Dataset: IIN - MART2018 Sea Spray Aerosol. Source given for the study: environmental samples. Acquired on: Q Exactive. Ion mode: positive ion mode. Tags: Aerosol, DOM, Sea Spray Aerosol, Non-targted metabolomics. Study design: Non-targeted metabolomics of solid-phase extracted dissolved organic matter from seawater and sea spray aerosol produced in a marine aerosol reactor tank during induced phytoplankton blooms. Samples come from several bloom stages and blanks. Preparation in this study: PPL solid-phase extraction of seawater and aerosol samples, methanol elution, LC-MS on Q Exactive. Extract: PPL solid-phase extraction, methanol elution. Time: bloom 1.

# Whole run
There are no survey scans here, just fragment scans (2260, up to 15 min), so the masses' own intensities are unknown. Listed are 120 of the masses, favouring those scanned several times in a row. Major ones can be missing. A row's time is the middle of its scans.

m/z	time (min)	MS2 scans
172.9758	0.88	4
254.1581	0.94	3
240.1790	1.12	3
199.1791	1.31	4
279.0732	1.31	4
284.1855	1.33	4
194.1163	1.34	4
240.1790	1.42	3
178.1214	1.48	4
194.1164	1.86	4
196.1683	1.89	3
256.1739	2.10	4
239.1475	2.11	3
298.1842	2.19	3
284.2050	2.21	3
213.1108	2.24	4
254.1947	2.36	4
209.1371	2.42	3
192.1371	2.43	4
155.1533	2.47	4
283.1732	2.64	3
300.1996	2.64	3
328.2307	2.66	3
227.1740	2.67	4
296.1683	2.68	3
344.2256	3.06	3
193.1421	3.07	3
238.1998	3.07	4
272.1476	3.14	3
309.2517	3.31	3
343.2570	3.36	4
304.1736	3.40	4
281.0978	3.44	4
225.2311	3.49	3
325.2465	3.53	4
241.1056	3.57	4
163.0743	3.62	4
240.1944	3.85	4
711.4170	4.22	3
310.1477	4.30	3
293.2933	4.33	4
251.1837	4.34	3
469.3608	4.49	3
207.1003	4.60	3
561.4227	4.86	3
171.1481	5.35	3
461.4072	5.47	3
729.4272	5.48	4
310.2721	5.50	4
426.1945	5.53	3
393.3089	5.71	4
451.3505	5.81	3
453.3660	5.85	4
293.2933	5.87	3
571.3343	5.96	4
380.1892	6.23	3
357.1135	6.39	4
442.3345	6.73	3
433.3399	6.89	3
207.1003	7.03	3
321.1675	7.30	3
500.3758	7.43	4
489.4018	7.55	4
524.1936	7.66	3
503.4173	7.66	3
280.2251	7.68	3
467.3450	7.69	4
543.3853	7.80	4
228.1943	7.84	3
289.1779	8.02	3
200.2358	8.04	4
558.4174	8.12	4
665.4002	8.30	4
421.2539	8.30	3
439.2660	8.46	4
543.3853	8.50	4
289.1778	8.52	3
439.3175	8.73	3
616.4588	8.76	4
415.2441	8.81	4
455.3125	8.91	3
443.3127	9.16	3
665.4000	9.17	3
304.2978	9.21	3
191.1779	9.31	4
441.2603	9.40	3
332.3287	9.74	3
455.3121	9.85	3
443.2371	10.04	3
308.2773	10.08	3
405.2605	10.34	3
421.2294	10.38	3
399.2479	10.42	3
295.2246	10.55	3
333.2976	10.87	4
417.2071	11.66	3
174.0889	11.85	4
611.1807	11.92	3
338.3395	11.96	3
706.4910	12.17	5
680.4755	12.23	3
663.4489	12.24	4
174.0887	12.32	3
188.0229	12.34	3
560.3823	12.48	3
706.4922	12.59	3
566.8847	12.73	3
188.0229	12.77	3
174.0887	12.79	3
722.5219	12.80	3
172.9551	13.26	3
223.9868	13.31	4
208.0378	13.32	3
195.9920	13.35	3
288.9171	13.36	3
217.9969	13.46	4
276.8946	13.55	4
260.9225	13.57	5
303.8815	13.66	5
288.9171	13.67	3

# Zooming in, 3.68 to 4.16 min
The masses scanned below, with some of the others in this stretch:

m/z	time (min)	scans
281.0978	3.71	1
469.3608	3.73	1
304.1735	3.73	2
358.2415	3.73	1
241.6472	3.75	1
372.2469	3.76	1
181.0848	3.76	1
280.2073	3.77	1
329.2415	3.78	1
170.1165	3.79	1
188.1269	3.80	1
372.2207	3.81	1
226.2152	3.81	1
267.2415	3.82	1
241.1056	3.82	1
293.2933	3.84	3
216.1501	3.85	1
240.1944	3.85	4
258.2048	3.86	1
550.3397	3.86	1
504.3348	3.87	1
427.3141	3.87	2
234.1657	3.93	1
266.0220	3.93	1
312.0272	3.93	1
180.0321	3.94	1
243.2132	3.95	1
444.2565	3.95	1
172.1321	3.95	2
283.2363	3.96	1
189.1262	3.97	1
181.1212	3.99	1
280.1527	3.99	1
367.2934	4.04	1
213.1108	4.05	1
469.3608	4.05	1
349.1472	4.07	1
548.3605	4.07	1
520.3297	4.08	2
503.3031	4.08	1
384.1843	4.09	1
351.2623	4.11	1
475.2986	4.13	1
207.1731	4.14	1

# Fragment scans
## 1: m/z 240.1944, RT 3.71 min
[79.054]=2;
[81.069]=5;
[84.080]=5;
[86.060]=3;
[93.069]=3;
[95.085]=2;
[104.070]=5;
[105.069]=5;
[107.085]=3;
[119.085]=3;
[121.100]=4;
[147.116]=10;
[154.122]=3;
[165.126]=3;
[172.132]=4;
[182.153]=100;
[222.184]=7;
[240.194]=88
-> The ion is C14H26NO2+.
Peak assignments:
81.069 = C6H9+
84.080 = C5H10N+
104.070 = C4H10NO2+
105.069 = C8H9+
121.100 = C9H13+
147.116 = C11H15+
172.132 = C9H18NO2+
182.153 = C11H20NO+
222.184 = C14H24NO+
240.194 = C14H26NO2+ (precursor)

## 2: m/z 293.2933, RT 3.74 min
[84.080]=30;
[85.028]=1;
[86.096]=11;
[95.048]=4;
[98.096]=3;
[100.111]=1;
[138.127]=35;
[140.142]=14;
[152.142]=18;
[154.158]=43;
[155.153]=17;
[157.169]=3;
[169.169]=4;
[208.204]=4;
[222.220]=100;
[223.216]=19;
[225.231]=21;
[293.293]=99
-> The ion is C19H37N2+.
Peak assignments:
84.080 = C5H10N+
86.096 = C5H12N+
138.127 = C9H16N+
140.142 = C9H18N+
152.142 = C10H18N+
154.158 = C10H20N+
155.153 = C9H19N2+
208.204 = C14H26N+
222.220 = C15H28N+
223.216 = C14H27N2+
225.231 = C14H29N2+
293.293 = C19H37N2+ (precursor)

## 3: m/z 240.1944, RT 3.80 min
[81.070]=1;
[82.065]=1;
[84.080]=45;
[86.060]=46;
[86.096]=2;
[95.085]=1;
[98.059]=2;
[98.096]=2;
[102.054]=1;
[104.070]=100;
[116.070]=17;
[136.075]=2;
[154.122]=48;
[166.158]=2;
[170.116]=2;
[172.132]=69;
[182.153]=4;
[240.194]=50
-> The ion is C14H26NO2+.
Peak assignments:
84.080 = C5H10N+
86.060 = C4H8NO+
104.070 = C4H10NO2+
116.070 = C5H10NO2+
154.122 = C9H16NO+
172.132 = C9H18NO2+
240.194 = C14H26NO2+ (precursor)

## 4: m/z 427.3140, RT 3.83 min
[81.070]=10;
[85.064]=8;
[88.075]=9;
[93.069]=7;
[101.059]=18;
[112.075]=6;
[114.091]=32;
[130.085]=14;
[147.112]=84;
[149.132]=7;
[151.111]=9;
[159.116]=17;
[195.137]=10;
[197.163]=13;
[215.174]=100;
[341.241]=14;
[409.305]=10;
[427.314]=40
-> Ion C23H43N2O5+, likely [M+H]+ of C23H42N2O5; structure open.
Peak assignments:
81.070 = C6H9+
85.064 = C5H9O+
88.075 = C4H10NO+
93.069 = C7H9+
101.059 = C5H9O2+
112.075 = C6H10NO+
114.091 = C6H12NO+
130.085 = C6H12NO2+
147.112 = C6H15N2O2+
149.132 = C11H17+
151.111 = C10H15O+
159.116 = C12H15+
195.137 = C12H19O2+
197.163 = C11H21N2O+
215.174 = C11H23N2O2+
341.241 = C18H33N2O4+
409.305 = C23H41N2O4+
427.314 = C23H43N2O5+ (precursor)

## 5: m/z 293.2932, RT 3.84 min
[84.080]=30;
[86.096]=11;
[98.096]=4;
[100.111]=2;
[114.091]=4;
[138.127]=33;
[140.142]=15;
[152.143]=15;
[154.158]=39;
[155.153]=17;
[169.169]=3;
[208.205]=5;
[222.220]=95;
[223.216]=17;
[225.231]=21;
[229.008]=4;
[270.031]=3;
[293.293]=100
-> The ion is C19H37N2+.
Peak assignments:
84.080 = C5H10N+
86.096 = C5H12N+
138.127 = C9H16N+
140.142 = C9H18N+
152.143 = C10H18N+
154.158 = C10H20N+
155.153 = C9H19N2+
208.205 = C14H26N+
222.220 = C15H28N+
223.216 = C14H27N2+
225.231 = C14H29N2+
293.293 = C19H37N2+ (precursor)

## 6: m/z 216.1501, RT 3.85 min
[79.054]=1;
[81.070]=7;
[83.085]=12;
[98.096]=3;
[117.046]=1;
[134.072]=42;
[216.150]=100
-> Ion C12H23ClN+, likely [M+H]+ of C12H22ClN; structure open.
Peak assignments:
81.070 = C6H9+
83.085 = C6H11+
98.096 = C6H12N+
134.072 = C6H13ClN+
216.150 = C12H23ClN+ (precursor)
Chance of each structure for C12H22ClN [M+H]+:
0.36 2-chloro-N-cyclohexylcyclohexan-1-amine, ClC1CCCCC1NC1CCCCC1
0.06 4-chloro-N-cyclohexylcyclohexan-1-amine, ClC1CCC(NC2CCCCC2)CC1
0.05 N-[(3-chlorocyclopentyl)methyl]cyclohexanamine, ClC1CCC(CNC2CCCCC2)C1
0.04 N-[(2-chlorocyclopentyl)methyl]cyclohexanamine, ClC1CCCC1CNC1CCCCC1
0.49 something else

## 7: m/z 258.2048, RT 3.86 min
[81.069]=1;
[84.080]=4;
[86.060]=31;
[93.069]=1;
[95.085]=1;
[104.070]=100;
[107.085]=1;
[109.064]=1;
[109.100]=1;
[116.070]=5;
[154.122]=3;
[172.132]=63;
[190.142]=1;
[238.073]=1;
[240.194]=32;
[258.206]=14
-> Ion C14H28NO3+, likely [M+H]+ of C14H27NO3; structure open.
Peak assignments:
84.080 = C5H10N+
86.060 = C4H8NO+
104.070 = C4H10NO2+
116.070 = C5H10NO2+
172.132 = C9H18NO2+
240.194 = C14H26NO2+
258.206 = C14H28NO3+ (precursor)

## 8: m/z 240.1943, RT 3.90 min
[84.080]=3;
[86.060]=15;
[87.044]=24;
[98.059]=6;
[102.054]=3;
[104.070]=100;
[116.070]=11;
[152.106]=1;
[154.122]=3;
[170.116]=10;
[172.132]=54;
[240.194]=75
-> Appears at about the same time as scan 7, and together they fit one molecule, C14H27NO3, as [M+H]+ there and [M+H-H2O]+ here. That would make the ion C14H26NO2+.
Peak assignments:
86.060 = C4H8NO+
87.044 = C4H7O2+
98.059 = C5H8NO+
104.070 = C4H10NO2+
116.070 = C5H10NO2+
170.116 = C9H16NO2+
172.132 = C9H18NO2+
240.194 = C14H26NO2+ (precursor)

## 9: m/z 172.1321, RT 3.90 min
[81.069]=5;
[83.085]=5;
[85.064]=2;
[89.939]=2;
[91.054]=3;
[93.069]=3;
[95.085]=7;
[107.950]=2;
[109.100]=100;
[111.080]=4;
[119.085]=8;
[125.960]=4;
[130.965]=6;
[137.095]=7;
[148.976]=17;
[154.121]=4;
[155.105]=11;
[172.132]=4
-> The ion is C9H18NO2+.
Peak assignments:
81.069 = C6H9+
83.085 = C6H11+
95.085 = C7H11+
109.100 = C8H13+
111.080 = C7H11O+
119.085 = C9H11+
137.095 = C9H13O+
154.121 = C9H16NO+
155.105 = C9H15O2+
172.132 = C9H18NO2+ (precursor)

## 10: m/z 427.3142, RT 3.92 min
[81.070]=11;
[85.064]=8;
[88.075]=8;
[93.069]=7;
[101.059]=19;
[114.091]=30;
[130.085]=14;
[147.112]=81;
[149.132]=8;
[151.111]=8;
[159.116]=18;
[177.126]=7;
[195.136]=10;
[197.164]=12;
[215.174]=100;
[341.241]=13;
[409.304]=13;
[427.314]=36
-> Ion C23H43N2O5+, likely [M+H]+ of C23H42N2O5; structure open.
Peak assignments:
81.070 = C6H9+
85.064 = C5H9O+
88.075 = C4H10NO+
93.069 = C7H9+
101.059 = C5H9O2+
114.091 = C6H12NO+
130.085 = C6H12NO2+
147.112 = C6H15N2O2+
149.132 = C11H17+
151.111 = C10H15O+
159.116 = C12H15+
177.126 = C12H17O+
195.136 = C12H19O2+
197.164 = C11H21N2O+
215.174 = C11H23N2O2+
341.241 = C18H33N2O4+
409.304 = C23H41N2O4+
427.314 = C23H43N2O5+ (precursor)

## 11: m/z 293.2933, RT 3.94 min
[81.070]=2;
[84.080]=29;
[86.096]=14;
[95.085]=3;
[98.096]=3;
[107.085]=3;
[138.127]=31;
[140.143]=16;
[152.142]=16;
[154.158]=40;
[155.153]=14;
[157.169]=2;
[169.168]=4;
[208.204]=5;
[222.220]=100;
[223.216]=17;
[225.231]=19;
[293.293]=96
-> The ion is C19H37N2+.
Peak assignments:
84.080 = C5H10N+
86.096 = C5H12N+
138.127 = C9H16N+
140.143 = C9H18N+
152.142 = C10H18N+
154.158 = C10H20N+
155.153 = C9H19N2+
208.204 = C14H26N+
222.220 = C15H28N+
223.216 = C14H27N2+
225.231 = C14H29N2+
293.293 = C19H37N2+ (precursor)

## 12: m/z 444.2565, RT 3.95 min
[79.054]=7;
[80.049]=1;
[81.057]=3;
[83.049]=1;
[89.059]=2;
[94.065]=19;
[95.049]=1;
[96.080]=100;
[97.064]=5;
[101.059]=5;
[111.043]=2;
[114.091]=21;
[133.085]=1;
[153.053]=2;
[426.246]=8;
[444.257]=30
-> Best ion formula, uncertain: C22H38NO8+.
Peak assignments:
79.054 = C6H7+
94.065 = C6H8N+
96.080 = C6H10N+
97.064 = C6H9O+
101.059 = C5H9O2+
114.091 = C6H12NO+
426.246 = C22H36NO7+
444.257 = C22H38NO8+ (precursor)

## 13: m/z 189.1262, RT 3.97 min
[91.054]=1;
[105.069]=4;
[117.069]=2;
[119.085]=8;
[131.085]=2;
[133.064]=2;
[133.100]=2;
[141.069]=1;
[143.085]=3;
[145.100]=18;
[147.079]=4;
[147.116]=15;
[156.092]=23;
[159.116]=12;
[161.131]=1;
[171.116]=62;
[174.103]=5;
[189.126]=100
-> The ion is C13H17O+.
Peak assignments:
105.069 = C8H9+
119.085 = C9H11+
143.085 = C11H11+
145.100 = C11H13+
147.079 = C10H11O+
147.116 = C11H15+
156.092 = C12H12+•
159.116 = C12H15+
171.116 = C13H15+
189.126 = C13H17O+ (precursor)

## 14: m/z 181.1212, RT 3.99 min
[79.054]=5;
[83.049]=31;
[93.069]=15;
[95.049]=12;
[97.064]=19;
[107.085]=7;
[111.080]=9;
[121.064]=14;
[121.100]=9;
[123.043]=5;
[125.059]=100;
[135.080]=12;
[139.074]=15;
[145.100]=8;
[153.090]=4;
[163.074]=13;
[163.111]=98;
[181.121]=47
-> Ion C11H17O2+, likely [M+H]+ of C11H16O2; structure open.
Peak assignments:
79.054 = C6H7+
83.049 = C5H7O+
93.069 = C7H9+
95.049 = C6H7O+
97.064 = C6H9O+
107.085 = C8H11+
111.080 = C7H11O+
121.064 = C8H9O+
121.100 = C9H13+
123.043 = C7H7O2+
125.059 = C7H9O2+
135.080 = C9H11O+
139.074 = C8H11O2+
145.100 = C11H13+
163.111 = C11H15O+
181.121 = C11H17O2+ (precursor)
Chance of each structure for C11H16O2 [M+H]+:
0.10 3-methyl-1-(7-oxabicyclo[2.2.1]heptan-2-yl)but-2-en-1-one, CC(C)=CC(=O)C1CC2CCC1O2
0.06 2,2-dimethyl-5,6,7,8-tetrahydro-3H-chromen-4-one, CC1(C)CC(=O)C2=C(CCCC2)O1
0.03 CC(C)=CC(=O)CC1CCCC1=O (in silico)
0.81 something else

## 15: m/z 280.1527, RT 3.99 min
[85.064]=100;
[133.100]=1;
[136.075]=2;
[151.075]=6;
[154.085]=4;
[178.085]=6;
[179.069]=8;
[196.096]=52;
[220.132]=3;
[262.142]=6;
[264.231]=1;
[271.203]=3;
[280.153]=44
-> The ion is C15H22NO4+.
Peak assignments:
85.064 = C5H9O+
151.075 = C9H11O2+
154.085 = C8H12NO2+
178.085 = C10H12NO2+
179.069 = C10H11O3+
196.096 = C10H14NO3+
262.142 = C15H20NO3+
280.153 = C15H22NO4+ (precursor)

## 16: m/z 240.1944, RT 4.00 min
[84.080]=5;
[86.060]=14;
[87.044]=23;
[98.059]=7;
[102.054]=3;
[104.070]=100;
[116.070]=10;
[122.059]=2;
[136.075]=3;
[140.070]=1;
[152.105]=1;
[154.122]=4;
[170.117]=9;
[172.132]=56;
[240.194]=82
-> Appears at about the same time as scan 7, and the two masses fit one molecule, C14H27NO3, as [M+H]+ there and [M+H-H2O]+ here. That would make the ion C14H26NO2+.
Peak assignments:
84.080 = C5H10N+
86.060 = C4H8NO+
87.044 = C4H7O2+
98.059 = C5H8NO+
104.070 = C4H10NO2+
116.070 = C5H10NO2+
170.117 = C9H16NO2+
172.132 = C9H18NO2+
240.194 = C14H26NO2+ (precursor)

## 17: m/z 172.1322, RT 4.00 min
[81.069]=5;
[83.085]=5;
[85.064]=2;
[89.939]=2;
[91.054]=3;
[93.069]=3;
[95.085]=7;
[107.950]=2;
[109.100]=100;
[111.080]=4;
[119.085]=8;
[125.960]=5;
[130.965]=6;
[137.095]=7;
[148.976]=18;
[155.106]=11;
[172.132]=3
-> The ion is C9H18NO2+.
Peak assignments:
81.069 = C6H9+
83.085 = C6H11+
95.085 = C7H11+
109.100 = C8H13+
119.085 = C9H11+
137.095 = C9H13O+
155.106 = C9H15O2+
172.132 = C9H18NO2+ (precursor)

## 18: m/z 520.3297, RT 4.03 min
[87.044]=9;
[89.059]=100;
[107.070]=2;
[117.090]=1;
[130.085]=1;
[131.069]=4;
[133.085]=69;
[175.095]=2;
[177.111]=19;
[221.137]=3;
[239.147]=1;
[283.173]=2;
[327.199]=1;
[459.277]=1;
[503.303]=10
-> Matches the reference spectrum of undecaethylene glycol. Formula C22H46O12, ion [M+NH4]+, structure O(CCOCCO)CCOCCOCCOCCOCCOCCOCCOCCOCCO.
Peak assignments:
87.044 = C4H7O2+
89.059 = C4H9O2+
131.069 = C6H11O3+
133.085 = C6H13O3+
175.095 = C8H15O4+
177.111 = C8H17O4+
221.137 = C10H21O5+
503.303 = C22H47O12+

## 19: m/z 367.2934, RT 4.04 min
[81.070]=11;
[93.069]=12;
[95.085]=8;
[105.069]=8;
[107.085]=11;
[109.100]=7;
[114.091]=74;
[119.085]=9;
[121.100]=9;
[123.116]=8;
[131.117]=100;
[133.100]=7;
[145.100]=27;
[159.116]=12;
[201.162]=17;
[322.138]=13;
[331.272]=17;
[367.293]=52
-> Formula only (level 4): C21H38N2O3, [M+H]+.
Peak assignments:
81.070 = C6H9+
93.069 = C7H9+
95.085 = C7H11+
105.069 = C8H9+
107.085 = C8H11+
109.100 = C8H13+
114.091 = C6H12NO+
119.085 = C9H11+
121.100 = C9H13+
123.116 = C9H15+
131.117 = C6H15N2O+
133.100 = C10H13+
145.100 = C11H13+
159.116 = C12H15+
201.162 = C15H21+
331.272 = C21H35N2O+
367.293 = C21H39N2O3+ (precursor)

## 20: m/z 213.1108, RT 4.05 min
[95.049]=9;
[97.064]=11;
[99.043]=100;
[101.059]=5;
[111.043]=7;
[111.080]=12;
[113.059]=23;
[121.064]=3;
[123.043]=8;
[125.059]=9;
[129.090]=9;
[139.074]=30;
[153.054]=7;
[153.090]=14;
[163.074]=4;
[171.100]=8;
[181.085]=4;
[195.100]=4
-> Ion C11H17O4+, likely [M+H]+ of C11H16O4; structure open.
Peak assignments:
95.049 = C6H7O+
97.064 = C6H9O+
99.043 = C5H7O2+
101.059 = C5H9O2+
111.043 = C6H7O2+
111.080 = C7H11O+
113.059 = C6H9O2+
123.043 = C7H7O2+
125.059 = C7H9O2+
129.090 = C7H13O2+
139.074 = C8H11O2+
153.054 = C8H9O3+
153.090 = C9H13O2+
171.100 = C9H15O3+
181.085 = C10H13O3+
195.100 = C11H15O3+

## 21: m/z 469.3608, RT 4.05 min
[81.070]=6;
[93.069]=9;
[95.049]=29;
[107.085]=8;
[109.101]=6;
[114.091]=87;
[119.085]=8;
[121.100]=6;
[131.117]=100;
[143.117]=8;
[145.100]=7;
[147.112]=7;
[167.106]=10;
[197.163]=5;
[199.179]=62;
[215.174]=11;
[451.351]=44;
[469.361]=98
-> The ion is C26H49N2O5+.
Peak assignments:
81.070 = C6H9+
93.069 = C7H9+
95.049 = C6H7O+
107.085 = C8H11+
109.101 = C8H13+
114.091 = C6H12NO+
119.085 = C9H11+
121.100 = C9H13+
131.117 = C6H15N2O+
143.117 = C7H15N2O+
145.100 = C11H13+
147.112 = C6H15N2O2+
167.106 = C10H15O2+
197.163 = C11H21N2O+
199.179 = C11H23N2O+
215.174 = C11H23N2O2+
451.351 = C26H47N2O4+
469.361 = C26H49N2O5+ (precursor)

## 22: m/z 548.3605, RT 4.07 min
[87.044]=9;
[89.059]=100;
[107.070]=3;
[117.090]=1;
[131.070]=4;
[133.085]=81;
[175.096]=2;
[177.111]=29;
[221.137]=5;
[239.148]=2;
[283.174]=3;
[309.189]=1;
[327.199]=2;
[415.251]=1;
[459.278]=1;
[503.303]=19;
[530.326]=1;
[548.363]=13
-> Ion C24H54NO12+, likely [M+NH4]+ of C24H50O12; structure open. Likely class: Organooxygen compounds.
Peak assignments:
87.044 = C4H7O2+
89.059 = C4H9O2+
133.085 = C6H13O3+
177.111 = C8H17O4+
221.137 = C10H21O5+
503.303 = C22H47O12+
548.363 = C24H54NO12+ (precursor)
Chance of each structure for C24H50O12 [M+NH4]+:
0.13 CCOCCOCCOCCOCCOCCOCCOCCOCCOCCOCCOCCO (in silico)
0.87 something else

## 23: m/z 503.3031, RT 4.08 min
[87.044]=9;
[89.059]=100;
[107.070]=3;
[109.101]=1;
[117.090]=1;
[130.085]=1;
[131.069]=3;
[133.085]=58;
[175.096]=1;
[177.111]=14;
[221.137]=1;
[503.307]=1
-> Appears at about the same time as scan 18, and the two masses fit one molecule, C22H46O12, as [M+NH4]+ there and [M+H]+ here. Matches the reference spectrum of undecaethylene glycol. Formula C22H46O12, ion [M+H]+, structure OCCOCCOCCOCCOCCOCCOCCOCCOCCOCCOCCO.
Peak assignments:
87.044 = C4H7O2+
89.059 = C4H9O2+
107.070 = C4H11O3+
117.090 = C6H13O2+
131.069 = C6H11O3+
133.085 = C6H13O3+
175.096 = C8H15O4+
177.111 = C8H17O4+
221.137 = C10H21O5+
503.307 = C22H47O12+ (precursor)

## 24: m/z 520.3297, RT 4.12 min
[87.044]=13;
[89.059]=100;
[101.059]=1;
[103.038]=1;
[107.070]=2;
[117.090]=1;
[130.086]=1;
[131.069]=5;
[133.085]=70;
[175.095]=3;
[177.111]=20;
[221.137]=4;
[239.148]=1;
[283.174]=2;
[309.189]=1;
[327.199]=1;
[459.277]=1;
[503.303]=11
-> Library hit: undecaethylene glycol; C22H46O12; [M+NH4]+; O(CCOCCOCCOCCOCCO)CCOCCOCCOCCOCCOCCO. Belongs to Organooxygen compounds.
Peak assignments:
87.044 = C4H7O2+
89.059 = C4H9O2+
131.069 = C6H11O3+
133.085 = C6H13O3+
175.095 = C8H15O4+
177.111 = C8H17O4+
221.137 = C10H21O5+
503.303 = C22H47O12+

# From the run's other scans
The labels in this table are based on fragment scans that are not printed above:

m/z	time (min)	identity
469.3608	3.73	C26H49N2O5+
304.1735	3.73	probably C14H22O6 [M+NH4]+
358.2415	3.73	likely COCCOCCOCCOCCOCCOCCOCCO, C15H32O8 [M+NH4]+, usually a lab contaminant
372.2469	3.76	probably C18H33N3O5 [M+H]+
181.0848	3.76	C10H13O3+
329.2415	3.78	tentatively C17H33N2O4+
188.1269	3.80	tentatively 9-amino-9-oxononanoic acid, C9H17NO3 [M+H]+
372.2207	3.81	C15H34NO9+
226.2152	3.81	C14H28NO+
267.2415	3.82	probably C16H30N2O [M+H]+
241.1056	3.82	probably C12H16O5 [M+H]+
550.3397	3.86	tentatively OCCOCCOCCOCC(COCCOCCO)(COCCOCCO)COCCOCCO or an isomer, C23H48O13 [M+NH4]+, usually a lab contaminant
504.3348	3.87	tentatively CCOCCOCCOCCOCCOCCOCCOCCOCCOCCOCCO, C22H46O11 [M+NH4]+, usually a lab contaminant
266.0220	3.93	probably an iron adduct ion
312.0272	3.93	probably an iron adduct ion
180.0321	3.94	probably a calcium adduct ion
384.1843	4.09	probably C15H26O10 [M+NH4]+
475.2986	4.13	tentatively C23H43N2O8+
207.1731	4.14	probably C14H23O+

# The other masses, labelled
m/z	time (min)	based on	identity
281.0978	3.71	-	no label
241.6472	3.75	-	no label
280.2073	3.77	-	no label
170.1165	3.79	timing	probably [M+H-H2O]+ of the molecule that gives 188.1269 (tentatively 9-amino-9-oxononanoic acid)
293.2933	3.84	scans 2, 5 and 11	C19H37N2+
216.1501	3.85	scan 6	probably C12H22ClN [M+H]+
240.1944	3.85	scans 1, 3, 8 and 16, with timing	probably [M+H-H2O]+ of the molecule that gives 258.2048 (C14H27NO3)
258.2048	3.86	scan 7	probably C14H27NO3 [M+H]+
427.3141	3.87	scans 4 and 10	probably C23H42N2O5 [M+H]+
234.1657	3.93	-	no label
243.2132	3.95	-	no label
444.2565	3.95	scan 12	tentatively C22H38NO8+
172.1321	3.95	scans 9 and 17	C9H18NO2+
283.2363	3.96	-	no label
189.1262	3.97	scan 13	C13H17O+
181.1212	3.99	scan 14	probably C11H16O2 [M+H]+
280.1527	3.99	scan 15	C15H22NO4+
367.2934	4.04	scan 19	probably C21H38N2O3 [M+H]+
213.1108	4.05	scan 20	probably C11H16O4 [M+H]+
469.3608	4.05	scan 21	C26H49N2O5+
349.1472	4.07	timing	probably [M+H-H2O]+ of the molecule that gives 384.1843 (C15H26O10)
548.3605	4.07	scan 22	probably C24H50O12 [M+NH4]+, in a PEG-type series, so probably a contaminant
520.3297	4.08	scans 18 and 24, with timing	probably [M+NH4]+ of the molecule that gives 503.3031 (putatively undecaethylene glycol), usually a lab contaminant
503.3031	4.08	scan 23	putatively undecaethylene glycol, C22H46O12 [M+H]+, usually a lab contaminant
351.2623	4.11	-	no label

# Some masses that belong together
- At 3.80 min, 2 masses probably come from one molecule, tentatively 9-amino-9-oxononanoic acid (C9H17NO3): 188.1269 [M+H]+ and 170.1165 [M+H-H2O]+.
- At 3.86 min, 2 masses probably come from one molecule, C14H27NO3: 258.2048 [M+H]+ and 240.1944 [M+H-H2O]+.
- At 4.08 min, 2 masses probably come from one molecule, putatively undecaethylene glycol (C22H46O12), usually a lab contaminant: 503.3031 [M+H]+ and 520.3297 [M+NH4]+.
- At 4.09 min, 2 masses probably come from one molecule, C15H26O10: 384.1843 [M+NH4]+ and 349.1472 [M+H-H2O]+.